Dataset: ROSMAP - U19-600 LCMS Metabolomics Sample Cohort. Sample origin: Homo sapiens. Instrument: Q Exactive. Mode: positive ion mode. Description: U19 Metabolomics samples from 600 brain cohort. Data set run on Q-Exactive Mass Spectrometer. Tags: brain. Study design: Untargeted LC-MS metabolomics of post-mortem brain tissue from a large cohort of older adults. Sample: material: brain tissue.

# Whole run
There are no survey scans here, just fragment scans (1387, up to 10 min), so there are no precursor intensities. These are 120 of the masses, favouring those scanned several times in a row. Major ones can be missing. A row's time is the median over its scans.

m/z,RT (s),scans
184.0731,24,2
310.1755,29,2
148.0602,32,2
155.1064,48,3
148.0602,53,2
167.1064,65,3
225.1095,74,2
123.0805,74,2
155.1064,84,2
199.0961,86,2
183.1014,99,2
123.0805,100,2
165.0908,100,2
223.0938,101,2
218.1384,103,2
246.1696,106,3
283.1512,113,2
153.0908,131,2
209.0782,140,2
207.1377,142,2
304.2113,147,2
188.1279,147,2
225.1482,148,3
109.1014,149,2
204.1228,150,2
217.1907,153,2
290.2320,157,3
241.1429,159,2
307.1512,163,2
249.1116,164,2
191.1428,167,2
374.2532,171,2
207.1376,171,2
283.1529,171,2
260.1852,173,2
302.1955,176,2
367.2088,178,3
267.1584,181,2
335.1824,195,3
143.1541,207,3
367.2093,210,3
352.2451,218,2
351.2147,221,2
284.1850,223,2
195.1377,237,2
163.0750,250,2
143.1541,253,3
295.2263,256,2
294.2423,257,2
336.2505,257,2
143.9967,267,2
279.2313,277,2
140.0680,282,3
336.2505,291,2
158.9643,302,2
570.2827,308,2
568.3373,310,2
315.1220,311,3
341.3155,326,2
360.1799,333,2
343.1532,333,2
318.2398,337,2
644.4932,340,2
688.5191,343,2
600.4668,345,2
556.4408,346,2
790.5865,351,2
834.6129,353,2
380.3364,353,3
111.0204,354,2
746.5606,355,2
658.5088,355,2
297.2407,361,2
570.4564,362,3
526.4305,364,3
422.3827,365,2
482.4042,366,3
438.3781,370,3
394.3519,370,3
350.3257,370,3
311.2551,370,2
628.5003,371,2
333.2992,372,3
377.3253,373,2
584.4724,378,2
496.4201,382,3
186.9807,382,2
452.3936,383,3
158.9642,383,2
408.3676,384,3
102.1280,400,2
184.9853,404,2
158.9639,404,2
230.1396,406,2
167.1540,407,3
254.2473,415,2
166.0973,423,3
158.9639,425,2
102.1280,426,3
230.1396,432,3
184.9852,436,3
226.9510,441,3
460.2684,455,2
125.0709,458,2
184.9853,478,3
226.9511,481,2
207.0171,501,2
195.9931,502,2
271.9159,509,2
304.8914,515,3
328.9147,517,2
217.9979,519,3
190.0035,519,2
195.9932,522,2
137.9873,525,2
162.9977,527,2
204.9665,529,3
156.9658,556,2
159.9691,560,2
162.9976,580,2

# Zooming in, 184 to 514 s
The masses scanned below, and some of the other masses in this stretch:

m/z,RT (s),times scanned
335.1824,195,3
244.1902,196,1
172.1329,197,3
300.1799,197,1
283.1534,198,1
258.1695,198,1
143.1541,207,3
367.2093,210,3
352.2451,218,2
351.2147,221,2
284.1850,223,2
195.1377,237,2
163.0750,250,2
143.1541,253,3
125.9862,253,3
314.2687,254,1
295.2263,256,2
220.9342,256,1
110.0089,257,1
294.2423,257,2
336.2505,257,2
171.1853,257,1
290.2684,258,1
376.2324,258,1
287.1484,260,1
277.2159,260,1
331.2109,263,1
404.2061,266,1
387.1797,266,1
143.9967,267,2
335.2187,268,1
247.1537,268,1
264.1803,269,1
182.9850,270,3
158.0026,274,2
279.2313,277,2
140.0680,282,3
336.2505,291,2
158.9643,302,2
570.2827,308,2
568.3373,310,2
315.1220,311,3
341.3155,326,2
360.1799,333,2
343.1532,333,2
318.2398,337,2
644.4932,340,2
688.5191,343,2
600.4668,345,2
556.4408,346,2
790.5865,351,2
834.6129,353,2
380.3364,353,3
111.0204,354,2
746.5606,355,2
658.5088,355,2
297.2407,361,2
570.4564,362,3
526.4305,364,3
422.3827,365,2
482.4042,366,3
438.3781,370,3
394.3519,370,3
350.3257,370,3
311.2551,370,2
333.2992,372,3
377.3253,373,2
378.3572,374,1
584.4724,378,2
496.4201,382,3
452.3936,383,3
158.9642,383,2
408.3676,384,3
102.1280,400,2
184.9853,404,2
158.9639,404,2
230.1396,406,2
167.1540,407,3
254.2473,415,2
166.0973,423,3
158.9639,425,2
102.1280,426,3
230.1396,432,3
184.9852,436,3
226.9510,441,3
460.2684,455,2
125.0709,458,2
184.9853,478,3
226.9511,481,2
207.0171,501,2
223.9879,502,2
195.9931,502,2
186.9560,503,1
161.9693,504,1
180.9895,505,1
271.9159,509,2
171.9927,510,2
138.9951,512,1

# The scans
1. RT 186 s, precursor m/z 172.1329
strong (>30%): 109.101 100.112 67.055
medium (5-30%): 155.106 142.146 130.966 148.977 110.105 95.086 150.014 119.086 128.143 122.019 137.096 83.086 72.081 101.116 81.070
Composition C9H18NO2+; not identified further. Confidence 1.00.

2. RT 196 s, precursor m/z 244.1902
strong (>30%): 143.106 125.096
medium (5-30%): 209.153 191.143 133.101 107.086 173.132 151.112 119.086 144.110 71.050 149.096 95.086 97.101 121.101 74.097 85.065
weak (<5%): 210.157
Likely formula C13H22O3 ([M+NH4]+, ion C13H26NO3+). Confidence 0.94.

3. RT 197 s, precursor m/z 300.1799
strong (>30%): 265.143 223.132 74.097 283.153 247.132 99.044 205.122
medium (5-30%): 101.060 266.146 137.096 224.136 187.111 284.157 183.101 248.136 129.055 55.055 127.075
Composition C15H26NO5+; not identified further. Confidence 1.00.

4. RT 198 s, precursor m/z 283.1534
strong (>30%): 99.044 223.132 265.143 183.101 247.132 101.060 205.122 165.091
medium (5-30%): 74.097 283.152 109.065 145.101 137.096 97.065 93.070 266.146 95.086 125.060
Composition C15H23O5+; not identified further. Confidence 1.00.

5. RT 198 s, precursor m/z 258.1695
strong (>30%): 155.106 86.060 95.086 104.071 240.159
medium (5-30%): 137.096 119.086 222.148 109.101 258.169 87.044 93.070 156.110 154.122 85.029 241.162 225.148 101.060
Likely formula C13H23NO4 ([M+H]+, ion C13H24NO4+). Confidence 0.88.

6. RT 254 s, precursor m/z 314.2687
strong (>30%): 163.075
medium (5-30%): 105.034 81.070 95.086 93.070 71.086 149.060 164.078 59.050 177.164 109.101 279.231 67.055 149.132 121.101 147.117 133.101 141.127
Precursor loses H2O + NH3 to 279.231. Composition C18H36NO3+; not identified further. Confidence 1.00.

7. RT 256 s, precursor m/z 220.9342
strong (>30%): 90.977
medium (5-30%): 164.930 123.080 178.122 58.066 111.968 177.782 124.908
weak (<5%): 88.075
Reads as inorganic or metal-containing ion. Confidence 0.80.

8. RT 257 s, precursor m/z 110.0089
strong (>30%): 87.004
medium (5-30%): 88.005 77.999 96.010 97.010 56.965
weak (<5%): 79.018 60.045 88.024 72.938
Likely magnesium adduct ion: MgC3H4NO2+. Confidence 0.94.

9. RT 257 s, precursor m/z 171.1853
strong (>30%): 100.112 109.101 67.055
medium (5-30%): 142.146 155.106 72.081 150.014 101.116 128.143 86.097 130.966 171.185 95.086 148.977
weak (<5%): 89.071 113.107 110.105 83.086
Likely formula C10H22N2 ([M+H]+, ion C10H23N2+). Confidence 0.84.

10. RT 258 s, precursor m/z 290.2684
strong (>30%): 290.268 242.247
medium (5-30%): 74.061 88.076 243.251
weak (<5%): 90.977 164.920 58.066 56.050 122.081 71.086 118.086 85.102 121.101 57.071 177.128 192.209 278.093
Likely formula C16H35NO3 ([M+H]+, ion C16H36NO3+). Confidence 0.88.
Chance of each structure for C16H35NO3 [M+H]+: N,N-bis(2-hydroxyethyl)dodecan-1-amine oxide, CCCCCCCCCCCC[N+]([O-])(CCO)CCO 0.49; other 0.51

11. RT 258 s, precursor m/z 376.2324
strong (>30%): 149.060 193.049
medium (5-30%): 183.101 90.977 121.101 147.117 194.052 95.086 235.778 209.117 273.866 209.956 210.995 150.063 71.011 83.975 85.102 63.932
Best ion formula, uncertain: C18H34NO7+. This spectrum alone may not be enough to confirm it. Confidence 0.63.

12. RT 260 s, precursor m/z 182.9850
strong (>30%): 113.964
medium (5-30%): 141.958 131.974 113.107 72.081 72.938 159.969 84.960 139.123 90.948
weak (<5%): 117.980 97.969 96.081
Reads as inorganic or metal-containing ion. Confidence 0.80.

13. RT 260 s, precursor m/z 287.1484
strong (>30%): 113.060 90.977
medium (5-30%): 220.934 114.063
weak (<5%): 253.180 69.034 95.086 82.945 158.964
Likely C=C(C)C(=O)OCCOCCOCCOC(=O)C(=C)C (C14H22O6, [M+H]+). Some main peaks are unassigned, so the spectrum may be mixed.

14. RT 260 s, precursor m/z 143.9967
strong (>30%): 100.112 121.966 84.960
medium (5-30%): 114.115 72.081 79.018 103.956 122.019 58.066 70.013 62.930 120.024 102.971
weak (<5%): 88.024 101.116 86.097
Low-mass fragments fit 79.018 C5H3O+. No formula scored well. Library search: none.

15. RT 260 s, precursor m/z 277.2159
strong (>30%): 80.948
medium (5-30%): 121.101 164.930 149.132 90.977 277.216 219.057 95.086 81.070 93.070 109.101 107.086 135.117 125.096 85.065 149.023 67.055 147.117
Composition C18H29O2+; not identified further. May be an in-source fragment. Confidence 0.97.

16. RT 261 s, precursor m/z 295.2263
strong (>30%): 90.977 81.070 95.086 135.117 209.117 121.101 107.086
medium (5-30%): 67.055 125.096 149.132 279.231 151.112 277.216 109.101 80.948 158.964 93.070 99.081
Precursor loses H2O to 277.216. Composition C18H31O3+; not identified further. Confidence 1.00.

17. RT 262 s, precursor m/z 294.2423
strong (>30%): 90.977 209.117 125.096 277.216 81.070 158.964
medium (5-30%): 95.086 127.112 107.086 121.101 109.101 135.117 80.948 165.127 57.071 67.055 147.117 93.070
Precursor loses NH3 to 277.216. Composition C18H32NO2+; not identified further. Confidence 0.92.

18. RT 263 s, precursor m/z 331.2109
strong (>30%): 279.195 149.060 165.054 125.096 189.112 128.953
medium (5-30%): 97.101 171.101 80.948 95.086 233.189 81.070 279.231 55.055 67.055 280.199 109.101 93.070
Best ion formula, uncertain: C17H31O6+. Confidence 0.74.

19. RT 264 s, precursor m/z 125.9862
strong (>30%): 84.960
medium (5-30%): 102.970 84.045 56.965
Likely calcium adduct ion: CaC3H4NO2+. Confidence 0.65.

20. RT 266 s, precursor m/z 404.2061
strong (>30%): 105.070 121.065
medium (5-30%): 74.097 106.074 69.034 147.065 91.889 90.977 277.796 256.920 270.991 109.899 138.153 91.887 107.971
[M+NH4]+ of C22H26O6; best candidate, uncertain: Cc1ccc(C2OC3COC(c4ccc(C)cc4)OC3C(C(O)CO)O2)cc1. Confidence 0.60.
Chance of each structure for C22H26O6 [M+NH4]+: Cc1ccc(C2OC3COC(c4ccc(C)cc4)OC3C(C(O)CO)O2)cc1 0.60; other 0.40

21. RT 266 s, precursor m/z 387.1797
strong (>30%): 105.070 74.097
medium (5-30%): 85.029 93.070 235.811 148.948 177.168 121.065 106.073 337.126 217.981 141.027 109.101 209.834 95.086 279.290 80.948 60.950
Elutes with scan 20, and together they fit one molecule, C22H26O6, as [M+NH4]+ there and [M+H]+ here. [M+H]+ of C22H26O6; best candidate, uncertain: Cc1ccc(C2OC3COC(c4ccc(C)cc4)OC3C(C(O)CO)O2)cc1. Confidence 0.59.
Chance of each structure for C22H26O6 [M+H]+: Cc1ccc(C2OC3COC(c4ccc(C)cc4)OC3C(C(O)CO)O2)cc1 0.59; Cc1ccc(C2OC3COC(c4ccccc4C)OC3C(C(O)CO)O2)cc1 0.03; other 0.38

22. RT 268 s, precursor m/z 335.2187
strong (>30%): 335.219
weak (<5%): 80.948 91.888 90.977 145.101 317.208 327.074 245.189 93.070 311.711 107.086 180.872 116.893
Precursor loses H2O to 317.208. Composition C18H32NaO4+; not identified further. Another ion of the same compound would help confirm this.

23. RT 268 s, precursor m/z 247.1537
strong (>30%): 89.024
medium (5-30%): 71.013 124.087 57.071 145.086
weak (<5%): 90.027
[M+H]+ of C12H22O5; best candidate, uncertain: dibutyl (s)-malate, CCCCOC(=O)CC(O)C(=O)OCCCC. Confidence 0.67. Class: Hydroxy acids and derivatives.
Chance of each structure for C12H22O5 [M+H]+: dibutyl (s)-malate, CCCCOC(=O)CC(O)C(=O)OCCCC 0.67; other 0.33

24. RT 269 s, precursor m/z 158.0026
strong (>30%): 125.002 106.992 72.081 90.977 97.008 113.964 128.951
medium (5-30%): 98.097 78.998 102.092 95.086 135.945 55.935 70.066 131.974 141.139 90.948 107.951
No formula scored well. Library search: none.

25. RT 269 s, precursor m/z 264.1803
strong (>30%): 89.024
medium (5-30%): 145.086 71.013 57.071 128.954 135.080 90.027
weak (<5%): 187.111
Comes out with scan 23, and the two masses fit one molecule, C12H22O5, as [M+H]+ there and [M+NH4]+ here. Likely dibutyl (s)-malate, CCCCOC(=O)CC(O)C(=O)OCCCC (C12H22O5, [M+NH4]+). Confidence 0.72.
Chance of each structure for C12H22O5 [M+NH4]+: dibutyl (s)-malate, CCCCOC(=O)CC(O)C(=O)OCCCC 0.72; other 0.28

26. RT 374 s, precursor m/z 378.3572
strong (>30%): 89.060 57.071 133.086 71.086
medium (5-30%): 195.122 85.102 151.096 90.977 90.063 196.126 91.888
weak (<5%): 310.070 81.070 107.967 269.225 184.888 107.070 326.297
Likely formula C21H44O4 ([M+NH4]+, ion C21H48NO4+). Confidence 0.90. Class: Organooxygen compounds.
Chance of each structure for C21H44O4 [M+NH4]+: 2-[2-(2-pentadecoxyethoxy)ethoxy]ethanol, CCCCCCCCCCCCCCCOCCOCCOCCO 0.51; other 0.49

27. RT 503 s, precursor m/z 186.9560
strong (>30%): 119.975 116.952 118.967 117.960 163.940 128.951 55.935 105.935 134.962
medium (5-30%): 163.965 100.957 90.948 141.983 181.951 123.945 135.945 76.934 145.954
Reads as inorganic or metal-containing ion. Confidence 0.80.

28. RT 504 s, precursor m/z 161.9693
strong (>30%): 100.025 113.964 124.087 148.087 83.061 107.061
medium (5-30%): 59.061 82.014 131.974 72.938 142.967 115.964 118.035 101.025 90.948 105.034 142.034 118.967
Reads as inorganic or metal-containing ion. This scan alone may not settle the call. Confidence 0.78.

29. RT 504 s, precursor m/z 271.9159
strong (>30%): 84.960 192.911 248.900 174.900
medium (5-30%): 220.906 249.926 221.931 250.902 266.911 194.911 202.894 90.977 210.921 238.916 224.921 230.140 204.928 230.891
Reads as inorganic or metal-containing ion. Confidence 0.80.

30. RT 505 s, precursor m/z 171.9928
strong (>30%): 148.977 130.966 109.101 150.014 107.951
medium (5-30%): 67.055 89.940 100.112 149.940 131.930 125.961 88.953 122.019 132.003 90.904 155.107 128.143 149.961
Reads as inorganic or metal-containing ion. Confidence 0.80.

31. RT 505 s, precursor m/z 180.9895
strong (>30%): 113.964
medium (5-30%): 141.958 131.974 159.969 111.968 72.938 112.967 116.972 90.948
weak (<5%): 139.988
Reads as inorganic or metal-containing ion. Confidence 0.80.

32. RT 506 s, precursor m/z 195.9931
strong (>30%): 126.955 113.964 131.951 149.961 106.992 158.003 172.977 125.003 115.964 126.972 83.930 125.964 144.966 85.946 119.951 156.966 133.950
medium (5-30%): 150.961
Reads as inorganic or metal-containing ion. Confidence 0.80.

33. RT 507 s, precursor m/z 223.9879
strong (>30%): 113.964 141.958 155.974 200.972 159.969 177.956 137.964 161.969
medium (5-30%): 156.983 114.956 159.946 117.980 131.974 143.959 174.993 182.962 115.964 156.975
Reads as inorganic or metal-containing ion. Confidence 0.80.

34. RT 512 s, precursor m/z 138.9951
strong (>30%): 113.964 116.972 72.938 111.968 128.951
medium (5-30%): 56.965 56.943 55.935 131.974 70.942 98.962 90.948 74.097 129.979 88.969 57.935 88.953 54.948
Reads as inorganic or metal-containing ion. Confidence 0.80.

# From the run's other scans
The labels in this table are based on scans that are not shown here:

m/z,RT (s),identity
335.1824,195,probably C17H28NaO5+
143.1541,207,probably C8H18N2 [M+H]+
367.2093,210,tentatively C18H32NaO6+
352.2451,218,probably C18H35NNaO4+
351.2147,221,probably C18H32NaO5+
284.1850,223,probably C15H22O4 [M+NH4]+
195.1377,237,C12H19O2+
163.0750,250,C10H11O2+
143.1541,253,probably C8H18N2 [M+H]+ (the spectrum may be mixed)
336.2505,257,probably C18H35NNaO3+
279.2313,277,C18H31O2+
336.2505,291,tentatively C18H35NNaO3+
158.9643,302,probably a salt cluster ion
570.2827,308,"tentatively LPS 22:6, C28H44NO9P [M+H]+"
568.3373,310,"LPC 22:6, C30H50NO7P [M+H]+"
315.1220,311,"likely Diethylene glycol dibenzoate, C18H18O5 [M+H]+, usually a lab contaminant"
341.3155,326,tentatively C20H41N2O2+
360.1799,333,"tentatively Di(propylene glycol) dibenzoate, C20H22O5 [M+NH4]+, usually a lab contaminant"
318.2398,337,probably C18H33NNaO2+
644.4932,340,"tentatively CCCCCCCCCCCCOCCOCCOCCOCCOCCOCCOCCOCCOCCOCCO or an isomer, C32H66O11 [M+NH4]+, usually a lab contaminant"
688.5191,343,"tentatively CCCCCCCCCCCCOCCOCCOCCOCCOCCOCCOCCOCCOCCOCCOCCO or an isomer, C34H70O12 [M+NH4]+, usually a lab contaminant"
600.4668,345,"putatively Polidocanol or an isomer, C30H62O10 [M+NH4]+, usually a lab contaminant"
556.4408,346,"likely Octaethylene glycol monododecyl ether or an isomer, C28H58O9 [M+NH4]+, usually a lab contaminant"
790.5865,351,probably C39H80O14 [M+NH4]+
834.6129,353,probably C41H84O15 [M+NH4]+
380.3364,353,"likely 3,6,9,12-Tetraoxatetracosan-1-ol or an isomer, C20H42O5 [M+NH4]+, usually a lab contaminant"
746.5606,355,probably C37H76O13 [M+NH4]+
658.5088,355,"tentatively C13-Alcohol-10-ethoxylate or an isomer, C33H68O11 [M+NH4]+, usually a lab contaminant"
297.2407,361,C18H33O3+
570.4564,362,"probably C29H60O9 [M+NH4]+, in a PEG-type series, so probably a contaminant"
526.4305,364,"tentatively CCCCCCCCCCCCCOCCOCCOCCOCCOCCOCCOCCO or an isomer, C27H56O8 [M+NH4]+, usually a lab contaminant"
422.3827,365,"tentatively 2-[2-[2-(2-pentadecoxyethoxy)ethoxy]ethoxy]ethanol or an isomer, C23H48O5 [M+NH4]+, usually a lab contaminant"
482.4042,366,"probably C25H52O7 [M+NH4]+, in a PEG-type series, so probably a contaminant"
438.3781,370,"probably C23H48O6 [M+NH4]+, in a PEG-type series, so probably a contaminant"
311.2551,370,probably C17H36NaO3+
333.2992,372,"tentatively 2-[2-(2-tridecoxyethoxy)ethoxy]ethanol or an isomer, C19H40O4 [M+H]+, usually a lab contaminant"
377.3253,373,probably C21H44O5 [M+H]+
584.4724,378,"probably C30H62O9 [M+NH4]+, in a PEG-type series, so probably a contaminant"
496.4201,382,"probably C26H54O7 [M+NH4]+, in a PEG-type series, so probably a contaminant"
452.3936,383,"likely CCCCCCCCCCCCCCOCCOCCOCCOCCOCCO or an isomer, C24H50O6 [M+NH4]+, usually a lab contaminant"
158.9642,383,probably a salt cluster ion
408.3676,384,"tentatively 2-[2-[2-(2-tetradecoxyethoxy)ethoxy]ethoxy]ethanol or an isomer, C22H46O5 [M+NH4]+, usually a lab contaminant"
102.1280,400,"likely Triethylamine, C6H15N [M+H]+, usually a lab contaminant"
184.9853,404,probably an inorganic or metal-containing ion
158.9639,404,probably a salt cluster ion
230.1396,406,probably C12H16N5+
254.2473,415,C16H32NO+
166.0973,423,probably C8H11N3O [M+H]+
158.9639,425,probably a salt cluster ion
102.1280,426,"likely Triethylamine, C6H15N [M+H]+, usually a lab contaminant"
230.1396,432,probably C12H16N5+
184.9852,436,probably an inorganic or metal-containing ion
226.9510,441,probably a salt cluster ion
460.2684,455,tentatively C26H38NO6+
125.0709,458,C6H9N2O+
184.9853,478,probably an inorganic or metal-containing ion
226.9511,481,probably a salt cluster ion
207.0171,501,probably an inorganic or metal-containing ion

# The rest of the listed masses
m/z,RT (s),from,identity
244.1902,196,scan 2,probably C13H22O3 [M+NH4]+
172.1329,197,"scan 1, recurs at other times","C9H18NO2+ (perhaps background, or a peak's tail)"
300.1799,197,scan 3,C15H26NO5+
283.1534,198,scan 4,C15H23O5+
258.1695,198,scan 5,probably C13H23NO4 [M+H]+
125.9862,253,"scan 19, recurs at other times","probably a calcium adduct ion (perhaps background, or a peak's tail)"
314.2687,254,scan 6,C18H36NO3+
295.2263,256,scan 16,C18H31O3+
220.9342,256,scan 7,probably an inorganic or metal-containing ion
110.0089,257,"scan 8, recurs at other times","probably a magnesium adduct ion (perhaps background, or a peak's tail)"
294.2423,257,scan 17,C18H32NO2+
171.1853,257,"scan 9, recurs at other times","probably C10H22N2 [M+H]+ (perhaps background, or a peak's tail)"
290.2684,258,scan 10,probably C16H35NO3 [M+H]+
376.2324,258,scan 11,tentatively C18H34NO7+
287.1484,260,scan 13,"likely C=C(C)C(=O)OCCOCCOCCOC(=O)C(=C)C, C14H22O6 [M+H]+ (the spectrum may be mixed), usually a lab contaminant"
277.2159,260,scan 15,C18H29O2+
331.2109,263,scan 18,tentatively C17H31O6+
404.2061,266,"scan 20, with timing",probably [M+NH4]+ of the molecule that gives 387.1797 (C22H26O6)
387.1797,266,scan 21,"tentatively Cc1ccc(C2OC3COC(c4ccc(C)cc4)OC3C(C(O)CO)O2)cc1, C22H26O6 [M+H]+"
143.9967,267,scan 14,unlabelled
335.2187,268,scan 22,probably C18H32NaO4+
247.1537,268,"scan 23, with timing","probably [M+H]+ of the molecule that gives 264.1803 (likely dibutyl (s)-malate), usually a lab contaminant"
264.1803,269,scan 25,"likely dibutyl (s)-malate, C12H22O5 [M+NH4]+, usually a lab contaminant"
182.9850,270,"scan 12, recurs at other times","probably an inorganic or metal-containing ion (perhaps background, or a peak's tail)"
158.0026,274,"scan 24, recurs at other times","unlabelled (perhaps background, or a peak's tail)"
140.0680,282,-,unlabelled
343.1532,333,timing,"probably [M+H]+ of the molecule that gives 360.1799 (tentatively Di(propylene glycol) dibenzoate), usually a lab contaminant"
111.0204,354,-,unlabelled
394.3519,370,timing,probably [M+NH4]+ of the molecule that gives 377.3253 (C21H44O5)
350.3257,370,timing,"probably [M+NH4]+ of the molecule that gives 333.2992 (tentatively 2-[2-(2-tridecoxyethoxy)ethoxy]ethanol or an isomer), usually a lab contaminant"
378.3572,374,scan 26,probably C21H44O4 [M+NH4]+
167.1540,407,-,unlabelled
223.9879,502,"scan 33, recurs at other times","probably an inorganic or metal-containing ion (perhaps background, or a peak's tail)"
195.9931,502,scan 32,probably an inorganic or metal-containing ion
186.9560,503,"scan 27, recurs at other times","probably an inorganic or metal-containing ion (perhaps background, or a peak's tail)"
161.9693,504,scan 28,probably an inorganic or metal-containing ion
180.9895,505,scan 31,probably an inorganic or metal-containing ion
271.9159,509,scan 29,probably an inorganic or metal-containing ion
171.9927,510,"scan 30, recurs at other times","probably an inorganic or metal-containing ion (perhaps background, or a peak's tail)"
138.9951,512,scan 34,probably an inorganic or metal-containing ion

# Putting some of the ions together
- At 266 s, 2 masses probably come from one molecule, tentatively Cc1ccc(C2OC3COC(c4ccc(C)cc4)OC3C(C(O)CO)O2)cc1 (C22H26O6): 387.1797 [M+H]+ and 404.2061 [M+NH4]+.
- At 269 s, 2 masses probably come from one molecule, likely dibutyl (s)-malate (C12H22O5), usually a lab contaminant: 264.1803 [M+NH4]+ and 247.1537 [M+H]+.
- At 333 s, 2 masses probably come from one molecule, tentatively Di(propylene glycol) dibenzoate (C20H22O5), usually a lab contaminant: 360.1799 [M+NH4]+ and 343.1532 [M+H]+.
- At 372 s, 2 masses probably come from one molecule, tentatively 2-[2-(2-tridecoxyethoxy)ethoxy]ethanol or an isomer (C19H40O4), usually a lab contaminant: 333.2992 [M+H]+ and 350.3257 [M+NH4]+.
- At 373 s, 2 masses probably come from one molecule, C21H44O5: 377.3253 [M+H]+ and 394.3519 [M+NH4]+.